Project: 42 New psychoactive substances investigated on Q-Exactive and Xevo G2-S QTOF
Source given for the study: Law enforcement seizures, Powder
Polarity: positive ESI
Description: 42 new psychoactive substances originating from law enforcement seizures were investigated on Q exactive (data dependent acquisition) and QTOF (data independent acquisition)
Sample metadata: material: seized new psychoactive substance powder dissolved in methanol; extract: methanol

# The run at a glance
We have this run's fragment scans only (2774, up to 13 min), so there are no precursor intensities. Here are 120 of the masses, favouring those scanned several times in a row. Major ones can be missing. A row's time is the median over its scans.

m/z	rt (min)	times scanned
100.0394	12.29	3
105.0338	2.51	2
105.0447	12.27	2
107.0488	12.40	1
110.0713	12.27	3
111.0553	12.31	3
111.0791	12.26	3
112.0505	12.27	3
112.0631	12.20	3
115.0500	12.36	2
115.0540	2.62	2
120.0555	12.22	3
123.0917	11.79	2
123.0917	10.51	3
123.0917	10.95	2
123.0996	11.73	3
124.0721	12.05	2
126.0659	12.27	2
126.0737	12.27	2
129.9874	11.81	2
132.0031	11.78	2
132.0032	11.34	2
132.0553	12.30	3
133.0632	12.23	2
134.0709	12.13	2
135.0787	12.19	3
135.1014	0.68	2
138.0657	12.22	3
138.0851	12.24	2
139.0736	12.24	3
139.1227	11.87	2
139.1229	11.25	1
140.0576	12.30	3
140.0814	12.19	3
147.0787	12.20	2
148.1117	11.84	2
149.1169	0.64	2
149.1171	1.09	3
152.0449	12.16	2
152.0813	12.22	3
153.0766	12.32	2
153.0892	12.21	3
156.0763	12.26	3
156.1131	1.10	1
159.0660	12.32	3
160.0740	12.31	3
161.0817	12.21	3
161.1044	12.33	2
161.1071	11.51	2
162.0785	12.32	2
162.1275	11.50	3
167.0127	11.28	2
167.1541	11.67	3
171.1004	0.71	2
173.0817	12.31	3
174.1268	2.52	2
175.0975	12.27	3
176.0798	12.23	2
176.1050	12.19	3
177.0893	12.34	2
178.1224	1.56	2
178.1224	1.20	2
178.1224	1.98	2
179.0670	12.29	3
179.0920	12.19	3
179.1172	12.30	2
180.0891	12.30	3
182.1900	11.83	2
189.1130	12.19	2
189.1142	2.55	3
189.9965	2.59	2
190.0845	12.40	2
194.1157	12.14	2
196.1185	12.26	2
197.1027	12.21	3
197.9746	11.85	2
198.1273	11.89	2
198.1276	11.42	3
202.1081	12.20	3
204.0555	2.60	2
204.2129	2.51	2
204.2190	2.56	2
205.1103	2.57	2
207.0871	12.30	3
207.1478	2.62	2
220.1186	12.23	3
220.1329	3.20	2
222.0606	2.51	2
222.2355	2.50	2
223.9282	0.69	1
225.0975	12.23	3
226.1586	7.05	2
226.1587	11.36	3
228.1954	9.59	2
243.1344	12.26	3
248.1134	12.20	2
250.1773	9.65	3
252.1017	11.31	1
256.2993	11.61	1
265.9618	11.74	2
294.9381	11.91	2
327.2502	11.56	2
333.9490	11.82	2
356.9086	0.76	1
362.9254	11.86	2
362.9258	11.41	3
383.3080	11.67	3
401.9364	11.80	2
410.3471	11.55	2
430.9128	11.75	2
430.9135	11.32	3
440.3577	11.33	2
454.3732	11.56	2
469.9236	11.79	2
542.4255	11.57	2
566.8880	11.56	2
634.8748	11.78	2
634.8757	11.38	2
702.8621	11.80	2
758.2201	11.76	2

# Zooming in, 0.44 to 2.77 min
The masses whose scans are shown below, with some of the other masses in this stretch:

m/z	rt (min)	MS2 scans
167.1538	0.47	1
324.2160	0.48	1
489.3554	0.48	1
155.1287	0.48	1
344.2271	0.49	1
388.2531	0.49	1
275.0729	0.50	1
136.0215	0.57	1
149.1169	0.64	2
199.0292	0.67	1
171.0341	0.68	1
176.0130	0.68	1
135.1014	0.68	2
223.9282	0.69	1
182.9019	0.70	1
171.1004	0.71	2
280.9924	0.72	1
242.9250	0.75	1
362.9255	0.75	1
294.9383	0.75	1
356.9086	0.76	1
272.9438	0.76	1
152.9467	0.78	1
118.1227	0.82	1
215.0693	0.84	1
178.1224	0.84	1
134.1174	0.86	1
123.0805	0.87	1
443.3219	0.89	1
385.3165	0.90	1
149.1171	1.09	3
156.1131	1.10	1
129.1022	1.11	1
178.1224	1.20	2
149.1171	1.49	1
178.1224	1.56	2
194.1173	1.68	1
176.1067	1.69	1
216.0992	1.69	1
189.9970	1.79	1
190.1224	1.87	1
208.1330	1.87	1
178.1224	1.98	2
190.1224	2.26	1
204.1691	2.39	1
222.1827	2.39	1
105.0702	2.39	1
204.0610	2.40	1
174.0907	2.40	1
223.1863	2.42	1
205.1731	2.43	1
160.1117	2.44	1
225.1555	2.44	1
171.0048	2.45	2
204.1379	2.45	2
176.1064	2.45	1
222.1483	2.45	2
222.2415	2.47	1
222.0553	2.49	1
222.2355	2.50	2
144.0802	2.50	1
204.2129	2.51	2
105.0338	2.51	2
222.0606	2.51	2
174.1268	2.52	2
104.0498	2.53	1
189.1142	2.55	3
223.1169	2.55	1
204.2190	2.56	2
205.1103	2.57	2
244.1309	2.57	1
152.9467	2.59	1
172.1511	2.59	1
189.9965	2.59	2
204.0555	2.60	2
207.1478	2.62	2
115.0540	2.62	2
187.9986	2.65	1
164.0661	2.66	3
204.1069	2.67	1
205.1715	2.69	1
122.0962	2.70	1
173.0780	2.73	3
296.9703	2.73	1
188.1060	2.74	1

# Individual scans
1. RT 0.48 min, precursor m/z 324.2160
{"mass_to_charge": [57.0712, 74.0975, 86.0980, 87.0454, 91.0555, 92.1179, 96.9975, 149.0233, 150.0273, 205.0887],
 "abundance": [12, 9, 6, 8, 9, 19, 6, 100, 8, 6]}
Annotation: C18H30NO4+; most likely C18H26O4 as [M+NH4]+. No structure assigned.
Annotated peaks: 57.0712 C4H9+ | 87.0454 C4H7O2+ | 91.0555 C7H7+ | 149.0233 C8H5O3+

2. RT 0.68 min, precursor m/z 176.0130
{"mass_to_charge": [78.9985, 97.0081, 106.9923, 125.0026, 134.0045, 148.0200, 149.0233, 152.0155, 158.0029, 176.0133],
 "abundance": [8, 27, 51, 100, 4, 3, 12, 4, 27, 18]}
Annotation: Precursor loses H2O to 158.0029. Candidate ion formulas, none certain: C4H6N3O3S+ 0.63. The first would be C4H5N3O3S as [M+H]+. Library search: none.

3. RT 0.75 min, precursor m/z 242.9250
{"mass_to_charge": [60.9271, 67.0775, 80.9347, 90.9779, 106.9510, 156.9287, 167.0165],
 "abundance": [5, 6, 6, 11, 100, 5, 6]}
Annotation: Reads as salt cluster ion (C3H3O6Na3K+). This scan alone may not settle the call.

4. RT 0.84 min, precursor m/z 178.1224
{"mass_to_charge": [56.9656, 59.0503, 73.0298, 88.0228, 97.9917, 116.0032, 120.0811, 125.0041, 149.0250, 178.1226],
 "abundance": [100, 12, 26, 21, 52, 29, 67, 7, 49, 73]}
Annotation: Best ion formula, uncertain: C11H16NO+. Much of the strong signal is not assigned to this ion.

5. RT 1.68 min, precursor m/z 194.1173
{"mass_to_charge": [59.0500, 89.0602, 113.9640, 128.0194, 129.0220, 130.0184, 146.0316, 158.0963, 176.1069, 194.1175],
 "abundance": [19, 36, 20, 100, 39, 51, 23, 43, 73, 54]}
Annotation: Best ion formula, uncertain: C11H16NO2+. Much of the strong signal is not assigned to this ion.

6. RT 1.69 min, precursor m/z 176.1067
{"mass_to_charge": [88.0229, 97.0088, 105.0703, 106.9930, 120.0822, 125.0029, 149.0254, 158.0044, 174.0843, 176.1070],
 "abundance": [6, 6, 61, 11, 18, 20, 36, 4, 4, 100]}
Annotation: Best ion formula, uncertain: C11H14NO+.
Annotated peaks: 105.0703 C8H9+ | 120.0822 C8H10N+ | 176.1070 C11H14NO+ (precursor)

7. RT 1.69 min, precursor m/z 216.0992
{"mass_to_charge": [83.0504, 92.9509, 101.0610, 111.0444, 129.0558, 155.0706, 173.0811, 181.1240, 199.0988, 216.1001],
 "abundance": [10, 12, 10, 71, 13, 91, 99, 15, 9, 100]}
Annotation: Candidate ion formulas, none certain: C8H14N3O4+ 0.12. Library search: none.

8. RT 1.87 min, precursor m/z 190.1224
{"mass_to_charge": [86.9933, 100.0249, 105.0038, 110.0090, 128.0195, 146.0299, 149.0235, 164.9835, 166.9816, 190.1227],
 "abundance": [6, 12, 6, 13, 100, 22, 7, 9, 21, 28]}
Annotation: Best ion formula, uncertain: C12H16NO+. The call may need more than this one scan. Much of the strong signal is not assigned to this ion.

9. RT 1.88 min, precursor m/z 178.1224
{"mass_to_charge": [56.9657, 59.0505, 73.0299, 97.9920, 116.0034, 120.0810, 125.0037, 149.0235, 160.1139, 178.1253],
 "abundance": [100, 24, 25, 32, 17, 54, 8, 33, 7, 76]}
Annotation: Small ions: 59.0505 C3H7O+. Formula: undetermined. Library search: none.

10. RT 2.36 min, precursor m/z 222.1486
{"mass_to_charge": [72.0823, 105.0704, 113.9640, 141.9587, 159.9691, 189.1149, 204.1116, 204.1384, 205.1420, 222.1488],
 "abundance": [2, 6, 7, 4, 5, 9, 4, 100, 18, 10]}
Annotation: Ion formula C13H20NO2+; adduct and structure open.
Annotated peaks: 105.0704 C8H9+ | 204.1384 C13H18NO+ | 222.1488 C13H20NO2+ (precursor)

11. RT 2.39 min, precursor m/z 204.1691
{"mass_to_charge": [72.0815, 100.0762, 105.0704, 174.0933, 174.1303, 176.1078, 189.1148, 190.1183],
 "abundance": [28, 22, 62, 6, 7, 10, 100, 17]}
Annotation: Formula: undetermined. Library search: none.

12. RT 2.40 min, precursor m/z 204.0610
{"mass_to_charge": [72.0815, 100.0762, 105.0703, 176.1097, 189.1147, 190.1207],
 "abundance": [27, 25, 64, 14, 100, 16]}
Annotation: Formula: undetermined. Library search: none.

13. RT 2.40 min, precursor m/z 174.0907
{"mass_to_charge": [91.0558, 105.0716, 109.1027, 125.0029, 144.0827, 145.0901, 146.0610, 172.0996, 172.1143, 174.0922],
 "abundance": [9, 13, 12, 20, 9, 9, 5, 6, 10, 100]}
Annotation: Precursor loses C2H4 to 146.0610. Small ions: 109.1027 C8H13+. Formula: undetermined. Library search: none.

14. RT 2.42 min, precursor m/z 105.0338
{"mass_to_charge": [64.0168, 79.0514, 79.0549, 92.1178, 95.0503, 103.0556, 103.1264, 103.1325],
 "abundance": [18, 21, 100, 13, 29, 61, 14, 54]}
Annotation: Formula: undetermined. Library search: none.

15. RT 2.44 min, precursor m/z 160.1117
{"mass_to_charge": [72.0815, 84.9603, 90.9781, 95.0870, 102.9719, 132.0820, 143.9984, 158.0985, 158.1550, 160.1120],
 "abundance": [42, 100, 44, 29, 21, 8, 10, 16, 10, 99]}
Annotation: Best ion formula, uncertain: C11H14N+. This ion alone may not settle the call. Much of the strong signal is not assigned to this ion.

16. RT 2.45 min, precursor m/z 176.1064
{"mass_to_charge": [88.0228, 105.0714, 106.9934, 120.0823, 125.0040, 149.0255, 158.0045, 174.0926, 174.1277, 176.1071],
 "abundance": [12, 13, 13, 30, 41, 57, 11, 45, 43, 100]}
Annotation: Small ions: 120.0823 C8H10N+. Often a marker: 120.0823 (phenylalanine immonium); isomers are possible. Formula: undetermined. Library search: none.

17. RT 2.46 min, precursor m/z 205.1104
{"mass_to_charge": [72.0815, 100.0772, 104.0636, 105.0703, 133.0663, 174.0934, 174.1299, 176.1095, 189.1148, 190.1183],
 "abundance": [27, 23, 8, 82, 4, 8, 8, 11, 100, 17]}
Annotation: Small ions: 100.0772 C5H10NO+, 72.0815 C4H10N+. Formula: undetermined. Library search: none.

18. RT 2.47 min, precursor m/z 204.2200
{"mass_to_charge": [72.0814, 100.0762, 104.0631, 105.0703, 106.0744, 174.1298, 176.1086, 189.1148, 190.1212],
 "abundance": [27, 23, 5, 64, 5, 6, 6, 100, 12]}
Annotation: Formula: undetermined. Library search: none.

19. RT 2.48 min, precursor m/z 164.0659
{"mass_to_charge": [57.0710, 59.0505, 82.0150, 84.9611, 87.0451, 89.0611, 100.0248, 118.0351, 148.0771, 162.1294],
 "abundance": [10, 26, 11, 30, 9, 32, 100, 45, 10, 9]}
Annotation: Reads as magnesium adduct ion (MgC6H10N3O+). This scan alone may not settle the call.

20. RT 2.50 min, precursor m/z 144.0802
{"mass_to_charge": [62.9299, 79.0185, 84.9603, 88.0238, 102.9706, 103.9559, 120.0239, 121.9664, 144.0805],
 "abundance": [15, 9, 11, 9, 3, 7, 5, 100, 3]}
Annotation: Reads as inorganic or metal-containing ion.

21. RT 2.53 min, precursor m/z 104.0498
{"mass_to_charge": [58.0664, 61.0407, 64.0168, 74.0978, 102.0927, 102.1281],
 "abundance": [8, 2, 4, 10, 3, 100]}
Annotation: Formula: undetermined. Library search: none.

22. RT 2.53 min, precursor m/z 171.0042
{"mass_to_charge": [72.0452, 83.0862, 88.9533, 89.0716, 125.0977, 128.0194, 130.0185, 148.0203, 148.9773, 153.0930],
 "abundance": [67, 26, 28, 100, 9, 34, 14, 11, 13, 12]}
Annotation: Formula: undetermined. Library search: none.

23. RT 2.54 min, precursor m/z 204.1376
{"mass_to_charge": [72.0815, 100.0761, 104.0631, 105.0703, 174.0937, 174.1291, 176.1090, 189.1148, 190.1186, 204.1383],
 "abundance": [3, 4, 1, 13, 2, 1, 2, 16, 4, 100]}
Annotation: Ion formula C13H18NO+; adduct and structure open.
Annotated peaks: 72.0815 C4H10N+ | 100.0761 C5H10NO+ | 105.0703 C8H9+ | 174.0937 C11H12NO+ | 174.1291 C12H16N+ | 176.1090 C11H14NO+ | 204.1383 C13H18NO+ (precursor)

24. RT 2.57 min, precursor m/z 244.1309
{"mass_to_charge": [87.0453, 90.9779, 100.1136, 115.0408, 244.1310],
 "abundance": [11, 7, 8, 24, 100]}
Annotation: C13H19NNaO2+; most likely C13H19NO2 as [M+Na]+. No structure assigned. This ion alone may not settle the call.
Annotated peaks: 87.0453 C4H7O2+ | 100.1136 C6H14N+ | 244.1310 C13H19NNaO2+ (precursor)

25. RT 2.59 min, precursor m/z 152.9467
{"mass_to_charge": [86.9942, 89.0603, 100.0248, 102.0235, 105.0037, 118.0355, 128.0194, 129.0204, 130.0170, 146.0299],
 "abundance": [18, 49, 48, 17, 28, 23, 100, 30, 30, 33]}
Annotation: Formula: undetermined. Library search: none.

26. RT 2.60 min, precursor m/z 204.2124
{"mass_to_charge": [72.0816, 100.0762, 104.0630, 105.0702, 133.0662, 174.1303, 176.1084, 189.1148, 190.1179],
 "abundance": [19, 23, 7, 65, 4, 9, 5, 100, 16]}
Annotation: Formula: undetermined. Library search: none.

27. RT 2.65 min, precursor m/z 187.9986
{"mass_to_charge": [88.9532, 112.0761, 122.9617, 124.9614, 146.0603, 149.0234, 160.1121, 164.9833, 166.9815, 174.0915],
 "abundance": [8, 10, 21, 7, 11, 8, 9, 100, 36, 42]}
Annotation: Reads as inorganic or metal-containing ion.

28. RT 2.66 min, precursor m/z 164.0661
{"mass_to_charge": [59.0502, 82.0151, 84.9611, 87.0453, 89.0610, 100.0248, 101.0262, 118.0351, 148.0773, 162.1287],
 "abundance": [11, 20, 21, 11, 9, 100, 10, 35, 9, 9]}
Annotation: Reads as magnesium adduct ion (MgC6H10N3O+). This scan alone may not settle the call.

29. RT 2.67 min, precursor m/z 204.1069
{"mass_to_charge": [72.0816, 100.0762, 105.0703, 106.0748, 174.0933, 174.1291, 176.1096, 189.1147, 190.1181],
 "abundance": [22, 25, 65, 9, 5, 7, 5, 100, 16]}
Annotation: Small ions: 72.0816 C4H10N+. Formula: undetermined. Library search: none.

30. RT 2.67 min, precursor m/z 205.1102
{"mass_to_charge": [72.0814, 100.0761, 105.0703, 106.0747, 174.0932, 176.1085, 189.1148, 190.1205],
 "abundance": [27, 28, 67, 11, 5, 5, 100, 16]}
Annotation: Small ions: 72.0814 C4H10N+. Formula: undetermined. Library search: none.

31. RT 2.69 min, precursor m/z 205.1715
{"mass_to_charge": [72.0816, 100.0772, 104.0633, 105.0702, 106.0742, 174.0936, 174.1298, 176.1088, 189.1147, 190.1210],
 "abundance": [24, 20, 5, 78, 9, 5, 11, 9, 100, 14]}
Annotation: Precursor loses CH5N to 174.1298. Small ions: 105.0702 C8H9+, 72.0816 C4H10N+. Formula: undetermined. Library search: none.

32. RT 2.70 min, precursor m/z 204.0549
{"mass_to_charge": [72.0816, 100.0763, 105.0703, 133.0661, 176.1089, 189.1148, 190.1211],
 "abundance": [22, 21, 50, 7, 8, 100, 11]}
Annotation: Small ions: 72.0816 C4H10N+. Formula: undetermined. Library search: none.

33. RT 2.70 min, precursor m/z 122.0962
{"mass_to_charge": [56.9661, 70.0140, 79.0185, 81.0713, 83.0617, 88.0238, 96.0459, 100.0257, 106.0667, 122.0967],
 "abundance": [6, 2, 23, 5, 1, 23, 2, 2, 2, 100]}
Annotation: Ion formula C8H12N+; adduct and structure open. This scan alone may not settle the call.

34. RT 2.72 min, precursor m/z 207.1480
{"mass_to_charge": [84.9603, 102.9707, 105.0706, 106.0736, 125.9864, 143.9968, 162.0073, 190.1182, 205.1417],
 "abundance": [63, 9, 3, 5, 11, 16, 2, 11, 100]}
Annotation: Best ion formula, uncertain: C12H19N2O+. The call may need more than this one scan. Much of the strong signal is not assigned to this ion.

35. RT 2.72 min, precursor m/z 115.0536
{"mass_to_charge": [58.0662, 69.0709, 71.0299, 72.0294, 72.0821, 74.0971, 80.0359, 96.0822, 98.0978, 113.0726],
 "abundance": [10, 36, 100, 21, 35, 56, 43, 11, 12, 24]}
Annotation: Formula: undetermined. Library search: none.

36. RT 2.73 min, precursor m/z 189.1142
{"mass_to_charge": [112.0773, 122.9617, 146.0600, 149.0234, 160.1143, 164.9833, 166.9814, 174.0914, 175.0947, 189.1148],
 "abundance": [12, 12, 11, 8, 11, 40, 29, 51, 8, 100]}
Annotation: Small ions: 112.0773 C6H10NO+. Formula: undetermined. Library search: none.

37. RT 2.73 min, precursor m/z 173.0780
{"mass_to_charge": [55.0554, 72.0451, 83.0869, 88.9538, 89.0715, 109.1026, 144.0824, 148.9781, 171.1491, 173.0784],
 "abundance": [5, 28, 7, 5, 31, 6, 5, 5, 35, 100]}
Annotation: Best ion formula, uncertain: C6H14NaO4+. The call may need more than this one scan.

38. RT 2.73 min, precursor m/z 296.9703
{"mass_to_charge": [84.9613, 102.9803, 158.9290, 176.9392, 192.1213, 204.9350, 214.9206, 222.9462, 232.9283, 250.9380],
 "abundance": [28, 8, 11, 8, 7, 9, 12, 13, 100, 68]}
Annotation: Reads as inorganic or metal-containing ion.

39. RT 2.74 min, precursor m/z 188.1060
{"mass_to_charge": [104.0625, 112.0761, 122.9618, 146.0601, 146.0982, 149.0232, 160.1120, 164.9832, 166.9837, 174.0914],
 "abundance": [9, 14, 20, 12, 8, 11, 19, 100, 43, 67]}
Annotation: Precursor loses CO to 160.1120, C3H6 to 146.0601. Formula: undetermined. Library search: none.

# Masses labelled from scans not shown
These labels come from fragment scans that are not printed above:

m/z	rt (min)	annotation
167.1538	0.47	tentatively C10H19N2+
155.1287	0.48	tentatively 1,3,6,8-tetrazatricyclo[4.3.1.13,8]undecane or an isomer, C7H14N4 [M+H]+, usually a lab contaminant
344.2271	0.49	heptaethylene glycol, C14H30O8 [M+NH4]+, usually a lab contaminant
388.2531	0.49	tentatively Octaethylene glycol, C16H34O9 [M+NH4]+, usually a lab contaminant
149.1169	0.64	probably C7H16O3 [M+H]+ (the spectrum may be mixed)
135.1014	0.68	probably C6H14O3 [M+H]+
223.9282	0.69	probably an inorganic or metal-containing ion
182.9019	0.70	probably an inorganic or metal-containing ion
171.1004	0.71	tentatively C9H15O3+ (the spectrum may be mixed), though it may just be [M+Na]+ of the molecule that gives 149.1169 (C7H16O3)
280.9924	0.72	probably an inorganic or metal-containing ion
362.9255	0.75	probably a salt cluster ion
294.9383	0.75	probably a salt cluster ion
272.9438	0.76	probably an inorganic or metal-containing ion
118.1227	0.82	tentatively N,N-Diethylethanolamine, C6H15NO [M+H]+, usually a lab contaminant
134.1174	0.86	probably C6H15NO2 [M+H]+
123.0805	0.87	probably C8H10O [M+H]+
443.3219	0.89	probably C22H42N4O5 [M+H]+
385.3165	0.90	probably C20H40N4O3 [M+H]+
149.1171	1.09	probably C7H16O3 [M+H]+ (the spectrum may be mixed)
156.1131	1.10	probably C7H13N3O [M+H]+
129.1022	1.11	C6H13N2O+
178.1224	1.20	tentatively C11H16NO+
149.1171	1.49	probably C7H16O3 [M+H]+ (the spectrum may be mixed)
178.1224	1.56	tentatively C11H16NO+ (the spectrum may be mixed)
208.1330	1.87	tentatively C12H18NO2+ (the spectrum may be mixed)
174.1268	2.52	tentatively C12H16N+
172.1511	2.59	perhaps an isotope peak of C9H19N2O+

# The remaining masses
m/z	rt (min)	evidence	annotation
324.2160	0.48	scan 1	probably C18H26O4 [M+NH4]+
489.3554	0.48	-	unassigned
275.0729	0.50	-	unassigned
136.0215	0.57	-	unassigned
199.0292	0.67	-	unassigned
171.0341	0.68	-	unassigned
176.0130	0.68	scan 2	unassigned
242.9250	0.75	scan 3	probably a salt cluster ion
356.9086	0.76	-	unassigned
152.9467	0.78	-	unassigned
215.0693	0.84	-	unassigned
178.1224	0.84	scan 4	tentatively C11H16NO+ (the spectrum may be mixed)
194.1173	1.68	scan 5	tentatively C11H16NO2+ (the spectrum may be mixed)
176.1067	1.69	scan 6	tentatively C11H14NO+
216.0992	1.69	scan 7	unassigned
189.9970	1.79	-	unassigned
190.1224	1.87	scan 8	tentatively C12H16NO+ (the spectrum may be mixed)
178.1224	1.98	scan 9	unassigned
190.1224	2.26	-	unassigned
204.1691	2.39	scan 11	unassigned
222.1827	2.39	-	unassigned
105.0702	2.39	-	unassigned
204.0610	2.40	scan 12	unassigned
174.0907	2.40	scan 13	unassigned
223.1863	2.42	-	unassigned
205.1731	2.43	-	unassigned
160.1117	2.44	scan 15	tentatively C11H14N+ (the spectrum may be mixed)
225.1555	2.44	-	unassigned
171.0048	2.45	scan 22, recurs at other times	unassigned (perhaps background, or a peak's tail)
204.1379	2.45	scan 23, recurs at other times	C13H18NO+ (perhaps background, or a peak's tail)
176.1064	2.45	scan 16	unassigned
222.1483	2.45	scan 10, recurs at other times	C13H20NO2+ (perhaps background, or a peak's tail)
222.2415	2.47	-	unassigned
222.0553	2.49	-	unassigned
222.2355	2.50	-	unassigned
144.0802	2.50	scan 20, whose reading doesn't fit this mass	unassigned
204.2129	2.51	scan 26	unassigned
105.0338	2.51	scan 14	unassigned
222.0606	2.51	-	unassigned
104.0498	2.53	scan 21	unassigned
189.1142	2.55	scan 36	unassigned
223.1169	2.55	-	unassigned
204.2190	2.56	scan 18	unassigned
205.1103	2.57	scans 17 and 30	unassigned
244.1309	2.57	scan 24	probably C13H19NO2 [M+Na]+
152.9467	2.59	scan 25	unassigned
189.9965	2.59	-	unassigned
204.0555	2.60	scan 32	unassigned
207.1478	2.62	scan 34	tentatively C12H19N2O+ (the spectrum may be mixed)
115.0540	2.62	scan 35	unassigned
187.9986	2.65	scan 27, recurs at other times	probably an inorganic or metal-containing ion (perhaps background, or a peak's tail)
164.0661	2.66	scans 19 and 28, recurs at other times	probably a magnesium adduct ion (perhaps background, or a peak's tail)
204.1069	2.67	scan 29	unassigned
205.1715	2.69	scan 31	unassigned
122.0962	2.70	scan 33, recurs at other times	probably C8H12N+ (perhaps background, or a peak's tail)
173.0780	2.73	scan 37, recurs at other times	tentatively C6H14NaO4+ (perhaps background, or a peak's tail)
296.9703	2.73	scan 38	probably an inorganic or metal-containing ion
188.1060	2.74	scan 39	unassigned